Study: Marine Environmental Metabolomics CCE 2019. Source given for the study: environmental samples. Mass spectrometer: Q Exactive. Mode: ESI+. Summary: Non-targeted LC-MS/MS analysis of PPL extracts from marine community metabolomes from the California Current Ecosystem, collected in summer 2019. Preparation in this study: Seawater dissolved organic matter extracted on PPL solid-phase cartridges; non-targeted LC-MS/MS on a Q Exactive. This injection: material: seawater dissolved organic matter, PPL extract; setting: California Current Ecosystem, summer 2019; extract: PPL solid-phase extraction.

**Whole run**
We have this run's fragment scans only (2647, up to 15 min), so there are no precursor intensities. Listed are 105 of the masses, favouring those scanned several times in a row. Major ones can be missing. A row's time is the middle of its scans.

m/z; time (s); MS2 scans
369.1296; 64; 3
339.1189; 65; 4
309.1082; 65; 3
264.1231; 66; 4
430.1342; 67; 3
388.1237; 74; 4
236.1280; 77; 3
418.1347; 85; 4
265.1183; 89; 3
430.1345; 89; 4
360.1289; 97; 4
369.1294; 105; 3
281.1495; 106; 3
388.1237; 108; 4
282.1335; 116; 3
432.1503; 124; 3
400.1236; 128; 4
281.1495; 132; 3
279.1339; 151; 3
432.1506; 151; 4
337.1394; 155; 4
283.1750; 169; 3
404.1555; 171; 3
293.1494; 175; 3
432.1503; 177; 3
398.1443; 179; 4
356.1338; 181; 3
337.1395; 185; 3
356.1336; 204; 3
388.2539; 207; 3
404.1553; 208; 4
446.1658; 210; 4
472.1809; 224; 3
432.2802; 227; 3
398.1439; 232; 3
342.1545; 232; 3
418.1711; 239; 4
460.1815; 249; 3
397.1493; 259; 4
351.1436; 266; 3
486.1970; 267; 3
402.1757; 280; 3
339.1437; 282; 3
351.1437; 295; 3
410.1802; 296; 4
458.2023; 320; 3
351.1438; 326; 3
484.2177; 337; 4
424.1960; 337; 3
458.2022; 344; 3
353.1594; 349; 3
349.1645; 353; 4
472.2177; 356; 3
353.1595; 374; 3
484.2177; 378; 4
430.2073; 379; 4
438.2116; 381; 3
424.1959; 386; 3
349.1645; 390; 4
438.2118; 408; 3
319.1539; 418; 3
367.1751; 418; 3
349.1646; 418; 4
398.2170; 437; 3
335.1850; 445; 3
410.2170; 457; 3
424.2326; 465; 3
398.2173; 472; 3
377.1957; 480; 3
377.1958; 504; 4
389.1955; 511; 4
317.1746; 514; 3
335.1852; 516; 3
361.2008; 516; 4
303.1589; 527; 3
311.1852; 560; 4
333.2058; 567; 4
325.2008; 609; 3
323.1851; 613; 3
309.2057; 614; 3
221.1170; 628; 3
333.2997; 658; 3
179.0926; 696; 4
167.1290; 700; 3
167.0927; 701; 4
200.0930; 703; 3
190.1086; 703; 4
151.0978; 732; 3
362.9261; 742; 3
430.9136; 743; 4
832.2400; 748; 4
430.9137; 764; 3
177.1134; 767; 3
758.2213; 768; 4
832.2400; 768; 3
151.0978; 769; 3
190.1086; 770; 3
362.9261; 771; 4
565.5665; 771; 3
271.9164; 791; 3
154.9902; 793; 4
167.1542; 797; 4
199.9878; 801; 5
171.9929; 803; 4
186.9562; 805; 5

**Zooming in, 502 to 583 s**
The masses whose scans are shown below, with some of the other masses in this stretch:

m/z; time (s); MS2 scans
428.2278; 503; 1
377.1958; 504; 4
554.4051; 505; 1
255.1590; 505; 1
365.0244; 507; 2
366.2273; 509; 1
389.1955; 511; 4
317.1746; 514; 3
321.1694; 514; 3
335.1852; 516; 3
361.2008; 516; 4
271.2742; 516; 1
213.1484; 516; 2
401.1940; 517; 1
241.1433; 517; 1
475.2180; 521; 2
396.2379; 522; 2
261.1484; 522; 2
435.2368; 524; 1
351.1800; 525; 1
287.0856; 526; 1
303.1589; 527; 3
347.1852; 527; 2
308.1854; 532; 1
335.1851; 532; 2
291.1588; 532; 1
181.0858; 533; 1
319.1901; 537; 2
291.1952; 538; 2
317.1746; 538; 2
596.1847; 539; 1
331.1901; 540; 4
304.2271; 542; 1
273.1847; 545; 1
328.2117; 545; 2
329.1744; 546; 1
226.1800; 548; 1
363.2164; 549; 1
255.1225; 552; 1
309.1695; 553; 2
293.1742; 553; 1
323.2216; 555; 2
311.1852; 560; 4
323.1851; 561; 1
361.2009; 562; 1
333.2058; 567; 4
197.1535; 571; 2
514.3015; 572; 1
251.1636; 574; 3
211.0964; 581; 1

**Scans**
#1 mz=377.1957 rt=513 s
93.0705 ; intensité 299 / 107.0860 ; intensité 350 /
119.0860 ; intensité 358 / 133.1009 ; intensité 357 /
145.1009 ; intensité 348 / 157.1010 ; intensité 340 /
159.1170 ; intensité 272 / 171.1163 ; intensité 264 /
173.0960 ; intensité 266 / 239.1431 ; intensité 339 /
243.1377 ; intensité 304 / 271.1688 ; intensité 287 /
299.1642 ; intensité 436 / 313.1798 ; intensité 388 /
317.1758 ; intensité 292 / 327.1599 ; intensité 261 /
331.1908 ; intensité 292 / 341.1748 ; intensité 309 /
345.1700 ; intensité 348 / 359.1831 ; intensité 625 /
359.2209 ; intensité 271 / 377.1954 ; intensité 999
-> Ion C21H29O6+, likely [M+H]+ of C21H28O6; structure open.
Peaks:
93.0705 C7H9+
107.0860 C8H11+
119.0860 C9H11+
133.1009 C10H13+
157.1010 C12H13+
159.1170 C12H15+
239.1431 C17H19O+
243.1377 C16H19O2+
299.1642 C19H23O3+
313.1798 C20H25O3+
317.1758 C19H25O4+
327.1599 C20H23O4+
331.1908 C20H27O4+
341.1748 C21H25O4+
345.1700 C20H25O5+
377.1954 precursor

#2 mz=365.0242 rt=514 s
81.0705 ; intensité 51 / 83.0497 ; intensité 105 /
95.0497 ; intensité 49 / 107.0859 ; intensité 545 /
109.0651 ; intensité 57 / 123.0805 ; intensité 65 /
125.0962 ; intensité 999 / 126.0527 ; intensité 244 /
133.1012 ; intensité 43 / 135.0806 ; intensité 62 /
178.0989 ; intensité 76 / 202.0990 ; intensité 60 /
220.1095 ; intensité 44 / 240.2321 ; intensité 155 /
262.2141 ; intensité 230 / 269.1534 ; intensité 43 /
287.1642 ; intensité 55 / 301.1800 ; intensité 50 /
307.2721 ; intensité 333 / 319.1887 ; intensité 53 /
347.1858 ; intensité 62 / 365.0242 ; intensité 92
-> Small ions: 135.0806 C9H11O+, 125.0962 C8H13O+, 123.0805 C8H11O+, 109.0651 C7H9O+, 107.0859 C8H11+, 83.0497 C5H7O+, 81.0705 C6H9+.

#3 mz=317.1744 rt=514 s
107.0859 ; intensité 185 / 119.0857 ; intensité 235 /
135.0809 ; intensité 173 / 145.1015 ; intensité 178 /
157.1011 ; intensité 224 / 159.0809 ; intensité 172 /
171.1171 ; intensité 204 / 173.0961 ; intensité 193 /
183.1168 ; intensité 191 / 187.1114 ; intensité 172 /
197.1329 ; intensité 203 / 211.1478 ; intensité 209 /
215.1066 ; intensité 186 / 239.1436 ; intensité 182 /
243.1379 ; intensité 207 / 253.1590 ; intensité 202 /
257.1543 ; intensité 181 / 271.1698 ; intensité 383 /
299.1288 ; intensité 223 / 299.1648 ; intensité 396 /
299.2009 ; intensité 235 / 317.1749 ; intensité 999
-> Ion C19H25O4+, likely [M+H]+ of C19H24O4; structure open.
Peaks:
107.0859 C8H11+
119.0857 C9H11+
135.0809 C9H11O+
157.1011 C12H13+
159.0809 C11H11O+
171.1171 C13H15+
183.1168 C14H15+
187.1114 C13H15O+
197.1329 C15H17+
211.1478 C16H19+
215.1066 C14H15O2+
239.1436 C17H19O+
243.1379 C16H19O2+
253.1590 C18H21O+
257.1543 C17H21O2+
271.1698 C18H23O2+
299.1648 C19H23O3+
317.1749 precursor

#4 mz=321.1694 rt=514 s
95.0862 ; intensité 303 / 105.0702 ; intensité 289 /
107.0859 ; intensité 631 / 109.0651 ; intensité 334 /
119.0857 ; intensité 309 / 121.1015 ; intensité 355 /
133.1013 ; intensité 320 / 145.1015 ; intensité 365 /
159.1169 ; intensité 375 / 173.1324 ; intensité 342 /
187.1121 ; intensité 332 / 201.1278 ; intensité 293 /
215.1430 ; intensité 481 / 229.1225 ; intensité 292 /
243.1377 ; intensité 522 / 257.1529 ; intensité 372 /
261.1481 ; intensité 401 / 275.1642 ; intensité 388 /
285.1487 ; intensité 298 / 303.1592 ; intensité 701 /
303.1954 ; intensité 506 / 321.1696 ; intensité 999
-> Ion C18H25O5+, likely [M+H]+ of C18H24O5; structure open.
Peaks:
95.0862 C7H11+
105.0702 C8H9+
107.0859 C8H11+
109.0651 C7H9O+
119.0857 C9H11+
121.1015 C9H13+
133.1013 C10H13+
159.1169 C12H15+
173.1324 C13H17+
187.1121 C13H15O+
201.1278 C14H17O+
215.1430 C15H19O+
229.1225 C15H17O2+
275.1642 C17H23O3+
285.1487 C18H21O3+
303.1592 C18H23O4+
321.1696 precursor

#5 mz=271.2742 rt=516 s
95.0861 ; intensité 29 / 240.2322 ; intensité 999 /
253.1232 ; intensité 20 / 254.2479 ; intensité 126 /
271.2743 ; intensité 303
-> Tentatively N-[3-(methylamino)propyl]dodecanamide, CCCCCCCCCCCC(=O)NCCCNC or a related isomer (C16H34N2O, [M+H]+).
Peaks:
240.2322 C15H30NO+
254.2479 C16H32NO+
271.2743 precursor

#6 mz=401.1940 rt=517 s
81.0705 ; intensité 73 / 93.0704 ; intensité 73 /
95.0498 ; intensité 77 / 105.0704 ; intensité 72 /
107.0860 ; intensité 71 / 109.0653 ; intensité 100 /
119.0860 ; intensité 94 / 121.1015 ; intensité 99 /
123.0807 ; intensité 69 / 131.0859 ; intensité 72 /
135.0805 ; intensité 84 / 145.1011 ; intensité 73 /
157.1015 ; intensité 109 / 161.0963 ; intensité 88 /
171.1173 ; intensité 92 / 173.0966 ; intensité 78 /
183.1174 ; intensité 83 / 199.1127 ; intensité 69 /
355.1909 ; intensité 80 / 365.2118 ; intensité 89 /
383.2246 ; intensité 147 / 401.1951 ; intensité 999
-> Ion C23H29O6+, likely [M+H]+ of C23H28O6; structure open. This scan alone may not settle the call.
Peaks:
81.0705 C6H9+
93.0704 C7H9+
95.0498 C6H7O+
105.0704 C8H9+
107.0860 C8H11+
109.0653 C7H9O+
119.0860 C9H11+
121.1015 C9H13+
123.0807 C8H11O+
131.0859 C10H11+
135.0805 C9H11O+
157.1015 C12H13+
161.0963 C11H13O+
171.1173 C13H15+
183.1174 C14H15+
199.1127 C14H15O+
355.1909 C22H27O4+
401.1951 precursor
Ranked candidates for C23H28O6 [M+H]+:
CC12CCC(=O)C=C1CC(C(=O)O)C1C3CCC4(CCC(=O)O4)C3(C)CC3OC312 0.26
CC12CC3OC34C(C3CC5(CC(=O)CCC54C)OC3=O)C1CCC21CCC(=O)O1 0.05
CC12CCC(=O)C=C1CC(C(=O)O)C1C2C(=O)CC2(C)C1CCC21CCC(=O)O1 0.04
CC12CCC(=O)C=C1C(O)C1C(=O)OC23CCC2(C)C(CCC24CCC(=O)O4)C13 0.03
other 0.62

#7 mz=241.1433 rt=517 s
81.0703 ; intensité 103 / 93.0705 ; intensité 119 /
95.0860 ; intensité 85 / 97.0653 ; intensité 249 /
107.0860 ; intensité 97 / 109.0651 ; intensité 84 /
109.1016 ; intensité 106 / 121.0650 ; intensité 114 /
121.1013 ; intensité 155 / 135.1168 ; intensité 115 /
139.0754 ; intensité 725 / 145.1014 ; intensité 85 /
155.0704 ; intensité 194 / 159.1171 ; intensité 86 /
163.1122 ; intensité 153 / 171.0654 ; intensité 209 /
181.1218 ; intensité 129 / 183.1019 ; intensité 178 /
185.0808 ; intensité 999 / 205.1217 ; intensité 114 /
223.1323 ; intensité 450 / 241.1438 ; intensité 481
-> Ion C13H21O4+, likely [M+H]+ of C13H20O4; structure open.
Peaks:
81.0703 C6H9+
93.0705 C7H9+
95.0860 C7H11+
97.0653 C6H9O+
107.0860 C8H11+
109.0651 C7H9O+
109.1016 C8H13+
121.0650 C8H9O+
121.1013 C9H13+
135.1168 C10H15+
139.0754 C8H11O2+
155.0704 C8H11O3+
159.1171 C12H15+
163.1122 C11H15O+
171.0654 C8H11O4+
183.1019 C10H15O3+
185.0808 C9H13O4+
241.1438 precursor

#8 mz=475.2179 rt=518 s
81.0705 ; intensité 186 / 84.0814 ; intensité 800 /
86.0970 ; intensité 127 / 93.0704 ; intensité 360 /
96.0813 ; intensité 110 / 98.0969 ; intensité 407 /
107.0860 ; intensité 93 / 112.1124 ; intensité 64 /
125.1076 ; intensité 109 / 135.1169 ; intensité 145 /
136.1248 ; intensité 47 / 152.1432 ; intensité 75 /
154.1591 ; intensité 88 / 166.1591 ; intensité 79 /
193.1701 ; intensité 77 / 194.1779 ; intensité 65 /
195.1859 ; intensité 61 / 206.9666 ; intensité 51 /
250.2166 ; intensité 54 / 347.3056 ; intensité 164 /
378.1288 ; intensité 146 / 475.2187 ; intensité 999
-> Small ions: 166.1591 C11H20N+, 154.1591 C10H20N+, 135.1169 C10H15+, 125.1076 C7H13N2+, 112.1124 C7H14N+, 107.0860 C8H11+, 98.0969 C6H12N+, 96.0813 C6H10N+, 93.0704 C7H9+, 86.0970 C5H12N+, 84.0814 C5H10N+, 81.0705 C6H9+.

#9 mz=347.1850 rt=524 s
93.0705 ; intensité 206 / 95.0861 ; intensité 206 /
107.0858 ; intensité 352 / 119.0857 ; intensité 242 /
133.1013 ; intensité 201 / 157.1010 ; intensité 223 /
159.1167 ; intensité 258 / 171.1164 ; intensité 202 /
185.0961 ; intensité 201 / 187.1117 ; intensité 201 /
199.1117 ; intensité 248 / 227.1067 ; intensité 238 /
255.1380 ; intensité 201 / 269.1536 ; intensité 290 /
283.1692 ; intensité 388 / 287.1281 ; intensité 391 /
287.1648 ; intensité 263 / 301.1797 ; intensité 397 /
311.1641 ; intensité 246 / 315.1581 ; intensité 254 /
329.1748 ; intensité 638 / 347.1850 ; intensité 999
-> Composition C20H27O5+; not identified further.
Peaks:
93.0705 C7H9+
95.0861 C7H11+
107.0858 C8H11+
119.0857 C9H11+
133.1013 C10H13+
157.1010 C12H13+
159.1167 C12H15+
171.1164 C13H15+
185.0961 C13H13O+
187.1117 C13H15O+
199.1117 C14H15O+
227.1067 C15H15O2+
255.1380 C17H19O2+
269.1536 C18H21O2+
283.1692 C19H23O2+
287.1281 C17H19O4+
287.1648 C18H23O3+
301.1797 C19H25O3+
311.1641 C20H23O3+
329.1748 C20H25O4+
347.1850 precursor

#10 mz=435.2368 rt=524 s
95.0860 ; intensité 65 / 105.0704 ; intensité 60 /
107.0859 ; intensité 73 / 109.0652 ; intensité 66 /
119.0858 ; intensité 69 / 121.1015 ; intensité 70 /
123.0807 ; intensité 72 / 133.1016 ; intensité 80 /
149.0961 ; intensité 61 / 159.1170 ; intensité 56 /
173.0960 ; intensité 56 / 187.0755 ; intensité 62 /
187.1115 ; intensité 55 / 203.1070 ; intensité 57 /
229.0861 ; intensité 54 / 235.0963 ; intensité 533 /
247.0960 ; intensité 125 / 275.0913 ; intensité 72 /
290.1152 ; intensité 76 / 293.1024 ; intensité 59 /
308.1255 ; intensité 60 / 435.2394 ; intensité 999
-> Best ion formula, uncertain: C24H35O7+. This ion alone may not settle the call.
Peaks:
95.0860 C7H11+
105.0704 C8H9+
107.0859 C8H11+
109.0652 C7H9O+
119.0858 C9H11+
121.1015 C9H13+
123.0807 C8H11O+
133.1016 C10H13+
149.0961 C10H13O+
159.1170 C12H15+
187.0755 C12H11O2+
187.1115 C13H15O+
203.1070 C13H15O2+
229.0861 C14H13O3+
235.0963 C13H15O4+
275.0913 C15H15O5+
290.1152 C16H18O5+•
293.1024 C15H17O6+
308.1255 C16H20O6+•
435.2394 precursor

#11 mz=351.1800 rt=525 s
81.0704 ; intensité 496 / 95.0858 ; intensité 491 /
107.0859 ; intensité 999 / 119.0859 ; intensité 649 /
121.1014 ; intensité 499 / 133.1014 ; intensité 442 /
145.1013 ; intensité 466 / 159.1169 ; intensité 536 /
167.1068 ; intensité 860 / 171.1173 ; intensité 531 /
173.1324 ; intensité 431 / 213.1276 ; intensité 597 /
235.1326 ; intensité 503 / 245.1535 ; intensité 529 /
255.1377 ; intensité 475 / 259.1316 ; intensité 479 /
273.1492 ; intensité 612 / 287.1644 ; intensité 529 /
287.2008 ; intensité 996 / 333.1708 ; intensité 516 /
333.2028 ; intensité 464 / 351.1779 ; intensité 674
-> Composition C19H27O6+; not identified further.
Peaks:
81.0704 C6H9+
95.0858 C7H11+
107.0859 C8H11+
119.0859 C9H11+
121.1014 C9H13+
133.1014 C10H13+
159.1169 C12H15+
167.1068 C10H15O2+
171.1173 C13H15+
173.1324 C13H17+
213.1276 C15H17O+
235.1326 C14H19O3+
245.1535 C16H21O2+
273.1492 C17H21O3+
287.1644 C18H23O3+
333.1708 C19H25O5+
351.1779 precursor

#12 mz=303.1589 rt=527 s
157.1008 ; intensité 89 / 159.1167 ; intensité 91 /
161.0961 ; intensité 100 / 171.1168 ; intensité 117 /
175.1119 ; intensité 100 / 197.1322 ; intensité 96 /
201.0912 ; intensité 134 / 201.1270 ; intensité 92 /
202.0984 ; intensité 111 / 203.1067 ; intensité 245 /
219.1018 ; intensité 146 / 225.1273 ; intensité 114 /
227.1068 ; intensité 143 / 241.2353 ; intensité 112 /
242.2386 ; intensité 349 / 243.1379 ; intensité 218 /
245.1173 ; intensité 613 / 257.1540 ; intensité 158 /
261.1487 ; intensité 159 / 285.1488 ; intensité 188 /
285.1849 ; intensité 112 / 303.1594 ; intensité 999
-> Composition C18H23O4+; not identified further.
Peaks:
157.1008 C12H13+
159.1167 C12H15+
161.0961 C11H13O+
171.1168 C13H15+
175.1119 C12H15O+
197.1322 C15H17+
201.0912 C13H13O2+
201.1270 C14H17O+
202.0984 C13H14O2+•
203.1067 C13H15O2+
219.1018 C13H15O3+
225.1273 C16H17O+
227.1068 C15H15O2+
243.1379 C16H19O2+
245.1173 C15H17O3+
257.1540 C17H21O2+
261.1487 C16H21O3+
285.1488 C18H21O3+
303.1594 precursor

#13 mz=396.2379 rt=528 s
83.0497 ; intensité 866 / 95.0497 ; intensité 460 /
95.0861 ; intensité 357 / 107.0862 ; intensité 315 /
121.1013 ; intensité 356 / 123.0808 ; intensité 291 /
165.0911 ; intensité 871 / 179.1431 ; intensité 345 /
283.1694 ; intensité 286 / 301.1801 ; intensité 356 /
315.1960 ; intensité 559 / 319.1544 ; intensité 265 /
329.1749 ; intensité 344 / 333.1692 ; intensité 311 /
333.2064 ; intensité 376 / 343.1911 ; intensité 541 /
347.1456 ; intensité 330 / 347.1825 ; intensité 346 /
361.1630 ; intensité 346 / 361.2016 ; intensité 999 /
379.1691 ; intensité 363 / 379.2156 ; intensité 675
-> Composition C21H34NO6+; not identified further.
Peaks:
83.0497 C5H7O+
95.0497 C6H7O+
95.0861 C7H11+
107.0862 C8H11+
121.1013 C9H13+
123.0808 C8H11O+
165.0911 C10H13O2+
179.1431 C12H19O+
283.1694 C19H23O2+
301.1801 C19H25O3+
315.1960 C20H27O3+
319.1544 C18H23O5+
329.1749 C20H25O4+
333.2064 C20H29O4+
343.1911 C21H27O4+
361.2016 C21H29O5+

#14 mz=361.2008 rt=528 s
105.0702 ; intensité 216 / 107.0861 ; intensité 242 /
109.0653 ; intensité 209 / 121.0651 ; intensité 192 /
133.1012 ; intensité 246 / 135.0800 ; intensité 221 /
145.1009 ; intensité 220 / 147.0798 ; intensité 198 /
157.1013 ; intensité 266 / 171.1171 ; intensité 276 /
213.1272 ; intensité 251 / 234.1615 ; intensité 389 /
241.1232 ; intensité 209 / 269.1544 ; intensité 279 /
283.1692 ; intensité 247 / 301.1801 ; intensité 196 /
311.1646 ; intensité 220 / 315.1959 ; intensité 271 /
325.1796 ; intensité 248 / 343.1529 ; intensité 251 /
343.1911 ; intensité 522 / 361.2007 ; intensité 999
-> Composition C21H29O5+; not identified further.
Peaks:
105.0702 C8H9+
107.0861 C8H11+
109.0653 C7H9O+
121.0651 C8H9O+
133.1012 C10H13+
135.0800 C9H11O+
157.1013 C12H13+
171.1171 C13H15+
213.1272 C15H17O+
234.1615 C15H22O2+•
241.1232 C16H17O2+
269.1544 C18H21O2+
283.1692 C19H23O2+
301.1801 C19H25O3+
311.1646 C20H23O3+
315.1959 C20H27O3+
343.1911 C21H27O4+
361.2007 precursor

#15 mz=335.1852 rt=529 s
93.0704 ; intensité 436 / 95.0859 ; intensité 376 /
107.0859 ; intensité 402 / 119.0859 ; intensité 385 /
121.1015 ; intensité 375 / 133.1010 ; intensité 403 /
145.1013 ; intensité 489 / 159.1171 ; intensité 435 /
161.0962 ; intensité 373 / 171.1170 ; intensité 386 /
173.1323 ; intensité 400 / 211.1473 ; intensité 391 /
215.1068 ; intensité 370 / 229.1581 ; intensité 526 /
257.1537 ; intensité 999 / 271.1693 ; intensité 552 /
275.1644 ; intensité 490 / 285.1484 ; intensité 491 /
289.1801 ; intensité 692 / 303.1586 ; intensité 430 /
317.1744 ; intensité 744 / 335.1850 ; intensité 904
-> Composition C19H27O5+; not identified further.
Peaks:
93.0704 C7H9+
95.0859 C7H11+
107.0859 C8H11+
119.0859 C9H11+
121.1015 C9H13+
133.1010 C10H13+
159.1171 C12H15+
161.0962 C11H13O+
171.1170 C13H15+
173.1323 C13H17+
215.1068 C14H15O2+
257.1537 C17H21O2+
271.1693 C18H23O2+
275.1644 C17H23O3+
285.1484 C18H21O3+
289.1801 C18H25O3+
335.1850 precursor

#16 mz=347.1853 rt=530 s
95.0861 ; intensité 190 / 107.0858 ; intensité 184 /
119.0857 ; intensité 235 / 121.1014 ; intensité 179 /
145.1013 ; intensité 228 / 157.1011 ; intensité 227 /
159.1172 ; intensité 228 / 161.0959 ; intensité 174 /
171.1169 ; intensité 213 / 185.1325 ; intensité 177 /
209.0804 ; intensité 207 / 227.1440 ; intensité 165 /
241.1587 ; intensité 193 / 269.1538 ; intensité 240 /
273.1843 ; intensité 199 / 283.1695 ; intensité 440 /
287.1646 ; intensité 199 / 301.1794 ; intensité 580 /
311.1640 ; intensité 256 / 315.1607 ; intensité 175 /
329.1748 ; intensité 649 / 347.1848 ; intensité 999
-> Composition C20H27O5+; not identified further.
Peaks:
95.0861 C7H11+
107.0858 C8H11+
119.0857 C9H11+
121.1014 C9H13+
157.1011 C12H13+
159.1172 C12H15+
161.0959 C11H13O+
171.1169 C13H15+
185.1325 C14H17+
227.1440 C16H19O+
241.1587 C17H21O+
269.1538 C18H21O2+
283.1695 C19H23O2+
287.1646 C18H23O3+
315.1607 C19H23O4+
329.1748 C20H25O4+
347.1848 precursor
Ranked candidates for C20H28O6 [M+H-H2O]+:
Amarolide, CC1CC(O)C(=O)C2(C)C1CC1OC(=O)CC3C(C)C(=O)C(O)C2C13C 0.07
Penioxalicin, C=C1CC2OC(=O)C(C)C2C(C)(CC(=O)O)C1CCC(C)=C(C)C(=O)O 0.05
other 0.88

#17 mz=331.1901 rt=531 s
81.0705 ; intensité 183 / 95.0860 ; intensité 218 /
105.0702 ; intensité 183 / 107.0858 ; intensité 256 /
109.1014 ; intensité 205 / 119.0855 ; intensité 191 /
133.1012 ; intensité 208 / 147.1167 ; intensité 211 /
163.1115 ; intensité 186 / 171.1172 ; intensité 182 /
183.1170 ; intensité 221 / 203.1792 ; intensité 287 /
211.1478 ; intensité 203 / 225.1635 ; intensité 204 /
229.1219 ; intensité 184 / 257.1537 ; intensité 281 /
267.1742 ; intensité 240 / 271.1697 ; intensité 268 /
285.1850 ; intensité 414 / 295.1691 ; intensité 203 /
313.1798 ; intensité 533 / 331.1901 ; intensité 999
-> Composition C20H27O4+; not identified further.
Peaks:
81.0705 C6H9+
95.0860 C7H11+
105.0702 C8H9+
107.0858 C8H11+
109.1014 C8H13+
119.0855 C9H11+
133.1012 C10H13+
147.1167 C11H15+
163.1115 C11H15O+
171.1172 C13H15+
183.1170 C14H15+
203.1792 C15H23+
211.1478 C16H19+
225.1635 C17H21+
257.1537 C17H21O2+
267.1742 C19H23O+
271.1697 C18H23O2+
285.1850 C19H25O2+
313.1798 C20H25O3+
331.1901 precursor

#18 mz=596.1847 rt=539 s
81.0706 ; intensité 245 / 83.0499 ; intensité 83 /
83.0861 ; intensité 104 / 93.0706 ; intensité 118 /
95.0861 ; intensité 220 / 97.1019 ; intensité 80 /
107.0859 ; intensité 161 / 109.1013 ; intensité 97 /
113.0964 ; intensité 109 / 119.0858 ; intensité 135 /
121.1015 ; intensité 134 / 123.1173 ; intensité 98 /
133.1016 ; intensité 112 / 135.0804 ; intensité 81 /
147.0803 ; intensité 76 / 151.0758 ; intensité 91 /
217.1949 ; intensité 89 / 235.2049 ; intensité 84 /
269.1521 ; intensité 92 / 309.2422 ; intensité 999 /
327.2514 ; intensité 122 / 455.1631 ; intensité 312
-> Small ions: 151.0758 C9H11O2+, 135.0804 C9H11O+, 133.1016 C10H13+, 123.1173 C9H15+, 121.1015 C9H13+, 119.0858 C9H11+, 113.0964 C7H13O+, 109.1013 C8H13+, 107.0859 C8H11+, 97.1019 C7H13+, 95.0861 C7H11+, 93.0706 C7H9+, 83.0861 C6H11+, 83.0499 C5H7O+, 81.0706 C6H9+.

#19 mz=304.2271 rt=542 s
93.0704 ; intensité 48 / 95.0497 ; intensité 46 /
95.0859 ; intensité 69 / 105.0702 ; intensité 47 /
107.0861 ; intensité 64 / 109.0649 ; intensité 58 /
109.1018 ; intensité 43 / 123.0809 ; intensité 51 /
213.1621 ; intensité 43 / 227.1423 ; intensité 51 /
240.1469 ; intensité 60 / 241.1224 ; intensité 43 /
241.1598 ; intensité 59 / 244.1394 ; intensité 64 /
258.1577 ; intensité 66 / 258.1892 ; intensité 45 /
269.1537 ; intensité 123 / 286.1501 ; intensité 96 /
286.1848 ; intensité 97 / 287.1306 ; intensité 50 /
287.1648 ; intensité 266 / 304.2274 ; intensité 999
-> Best ion formula, uncertain: C19H30NO2+.

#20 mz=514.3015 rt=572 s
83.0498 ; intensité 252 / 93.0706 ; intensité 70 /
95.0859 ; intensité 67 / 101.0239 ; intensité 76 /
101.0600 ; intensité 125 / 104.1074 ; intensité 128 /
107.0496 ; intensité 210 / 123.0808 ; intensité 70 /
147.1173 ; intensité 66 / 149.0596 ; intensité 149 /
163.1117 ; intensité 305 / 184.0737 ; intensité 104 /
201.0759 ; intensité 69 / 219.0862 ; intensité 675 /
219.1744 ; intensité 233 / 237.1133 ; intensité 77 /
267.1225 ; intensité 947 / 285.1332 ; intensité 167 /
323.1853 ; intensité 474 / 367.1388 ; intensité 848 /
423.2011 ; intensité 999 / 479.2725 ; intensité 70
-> Ion C26H44NO9+, likely [M+NH4]+ of C26H40O9; structure open. Likely class: Benzene and substituted derivatives.
Peaks:
83.0498 C5H7O+
93.0706 C7H9+
95.0859 C7H11+
101.0239 C4H5O3+
101.0600 C5H9O2+
107.0496 C7H7O+
123.0808 C8H11O+
147.1173 C11H15+
149.0596 C9H9O2+
163.1117 C11H15O+
201.0759 C9H13O5+
219.0862 C9H15O6+
219.1744 C15H23O+
237.1133 C13H17O4+
285.1332 C14H21O6+
323.1853 C18H27O5+
Ranked candidates for C26H40O9 [M+NH4]+:
CC(C)(C)c1cc(CCC(=O)OCC(CO)(CO)COC(=O)CCC(=O)O)cc(C(C)(C)C)c1O (in silico) 0.17
other 0.83

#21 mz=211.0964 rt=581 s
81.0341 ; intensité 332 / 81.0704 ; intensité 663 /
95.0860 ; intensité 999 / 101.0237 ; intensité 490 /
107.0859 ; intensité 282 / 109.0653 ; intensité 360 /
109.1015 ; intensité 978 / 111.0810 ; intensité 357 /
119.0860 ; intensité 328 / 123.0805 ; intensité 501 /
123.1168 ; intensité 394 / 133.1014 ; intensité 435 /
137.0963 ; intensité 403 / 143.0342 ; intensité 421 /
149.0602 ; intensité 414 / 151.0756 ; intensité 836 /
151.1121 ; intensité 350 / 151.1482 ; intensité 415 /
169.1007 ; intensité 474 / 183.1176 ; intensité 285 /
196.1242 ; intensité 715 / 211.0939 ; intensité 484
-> Ion C11H15O4+, likely [M+H]+ of C11H14O4; structure open.
Peaks:
81.0341 C5H5O+
81.0704 C6H9+
95.0860 C7H11+
101.0237 C4H5O3+
107.0859 C8H11+
109.0653 C7H9O+
109.1015 C8H13+
111.0810 C7H11O+
119.0860 C9H11+
123.0805 C8H11O+
123.1168 C9H15+
133.1014 C10H13+
137.0963 C9H13O+
143.0342 C6H7O4+
149.0602 C9H9O2+
151.0756 C9H11O2+

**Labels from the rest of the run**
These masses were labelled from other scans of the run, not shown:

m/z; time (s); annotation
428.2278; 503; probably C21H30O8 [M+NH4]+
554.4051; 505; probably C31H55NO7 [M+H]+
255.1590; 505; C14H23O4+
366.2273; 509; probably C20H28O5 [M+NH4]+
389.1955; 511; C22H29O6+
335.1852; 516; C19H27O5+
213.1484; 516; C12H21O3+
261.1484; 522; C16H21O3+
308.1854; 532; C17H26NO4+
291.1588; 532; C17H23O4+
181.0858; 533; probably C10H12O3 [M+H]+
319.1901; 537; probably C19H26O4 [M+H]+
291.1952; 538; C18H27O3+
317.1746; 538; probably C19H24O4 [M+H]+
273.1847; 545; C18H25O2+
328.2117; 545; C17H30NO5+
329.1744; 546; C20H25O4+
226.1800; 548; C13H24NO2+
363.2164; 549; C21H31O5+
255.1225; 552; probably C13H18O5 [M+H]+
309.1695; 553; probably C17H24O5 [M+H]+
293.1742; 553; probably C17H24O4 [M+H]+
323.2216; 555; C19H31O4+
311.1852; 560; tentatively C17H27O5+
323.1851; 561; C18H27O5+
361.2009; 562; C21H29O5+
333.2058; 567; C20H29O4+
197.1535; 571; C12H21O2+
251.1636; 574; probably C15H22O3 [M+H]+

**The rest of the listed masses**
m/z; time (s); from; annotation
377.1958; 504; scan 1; probably C21H28O6 [M+H]+
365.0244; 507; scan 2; unknown
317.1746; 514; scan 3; probably C19H24O4 [M+H]+
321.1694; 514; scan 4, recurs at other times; probably C18H24O5 [M+H]+ (perhaps background, or a peak's tail)
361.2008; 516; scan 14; C21H29O5+
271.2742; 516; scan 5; tentatively N-[3-(methylamino)propyl]dodecanamide or an isomer, C16H34N2O [M+H]+, usually a lab contaminant
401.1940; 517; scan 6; probably C23H28O6 [M+H]+
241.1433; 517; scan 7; probably C13H20O4 [M+H]+
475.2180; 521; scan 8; unknown
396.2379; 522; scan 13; C21H34NO6+
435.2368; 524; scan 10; tentatively C24H35O7+
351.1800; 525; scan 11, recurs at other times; C19H27O6+ (perhaps background, or a peak's tail)
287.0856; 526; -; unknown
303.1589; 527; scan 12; C18H23O4+
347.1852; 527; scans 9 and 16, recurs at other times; C20H27O5+ (perhaps background, or a peak's tail)
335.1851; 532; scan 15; C19H27O5+
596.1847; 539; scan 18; unknown
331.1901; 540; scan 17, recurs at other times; C20H27O4+ (perhaps background, or a peak's tail)
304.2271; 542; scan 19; tentatively C19H30NO2+
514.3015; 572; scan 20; probably C26H40O9 [M+NH4]+
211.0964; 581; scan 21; probably C11H14O4 [M+H]+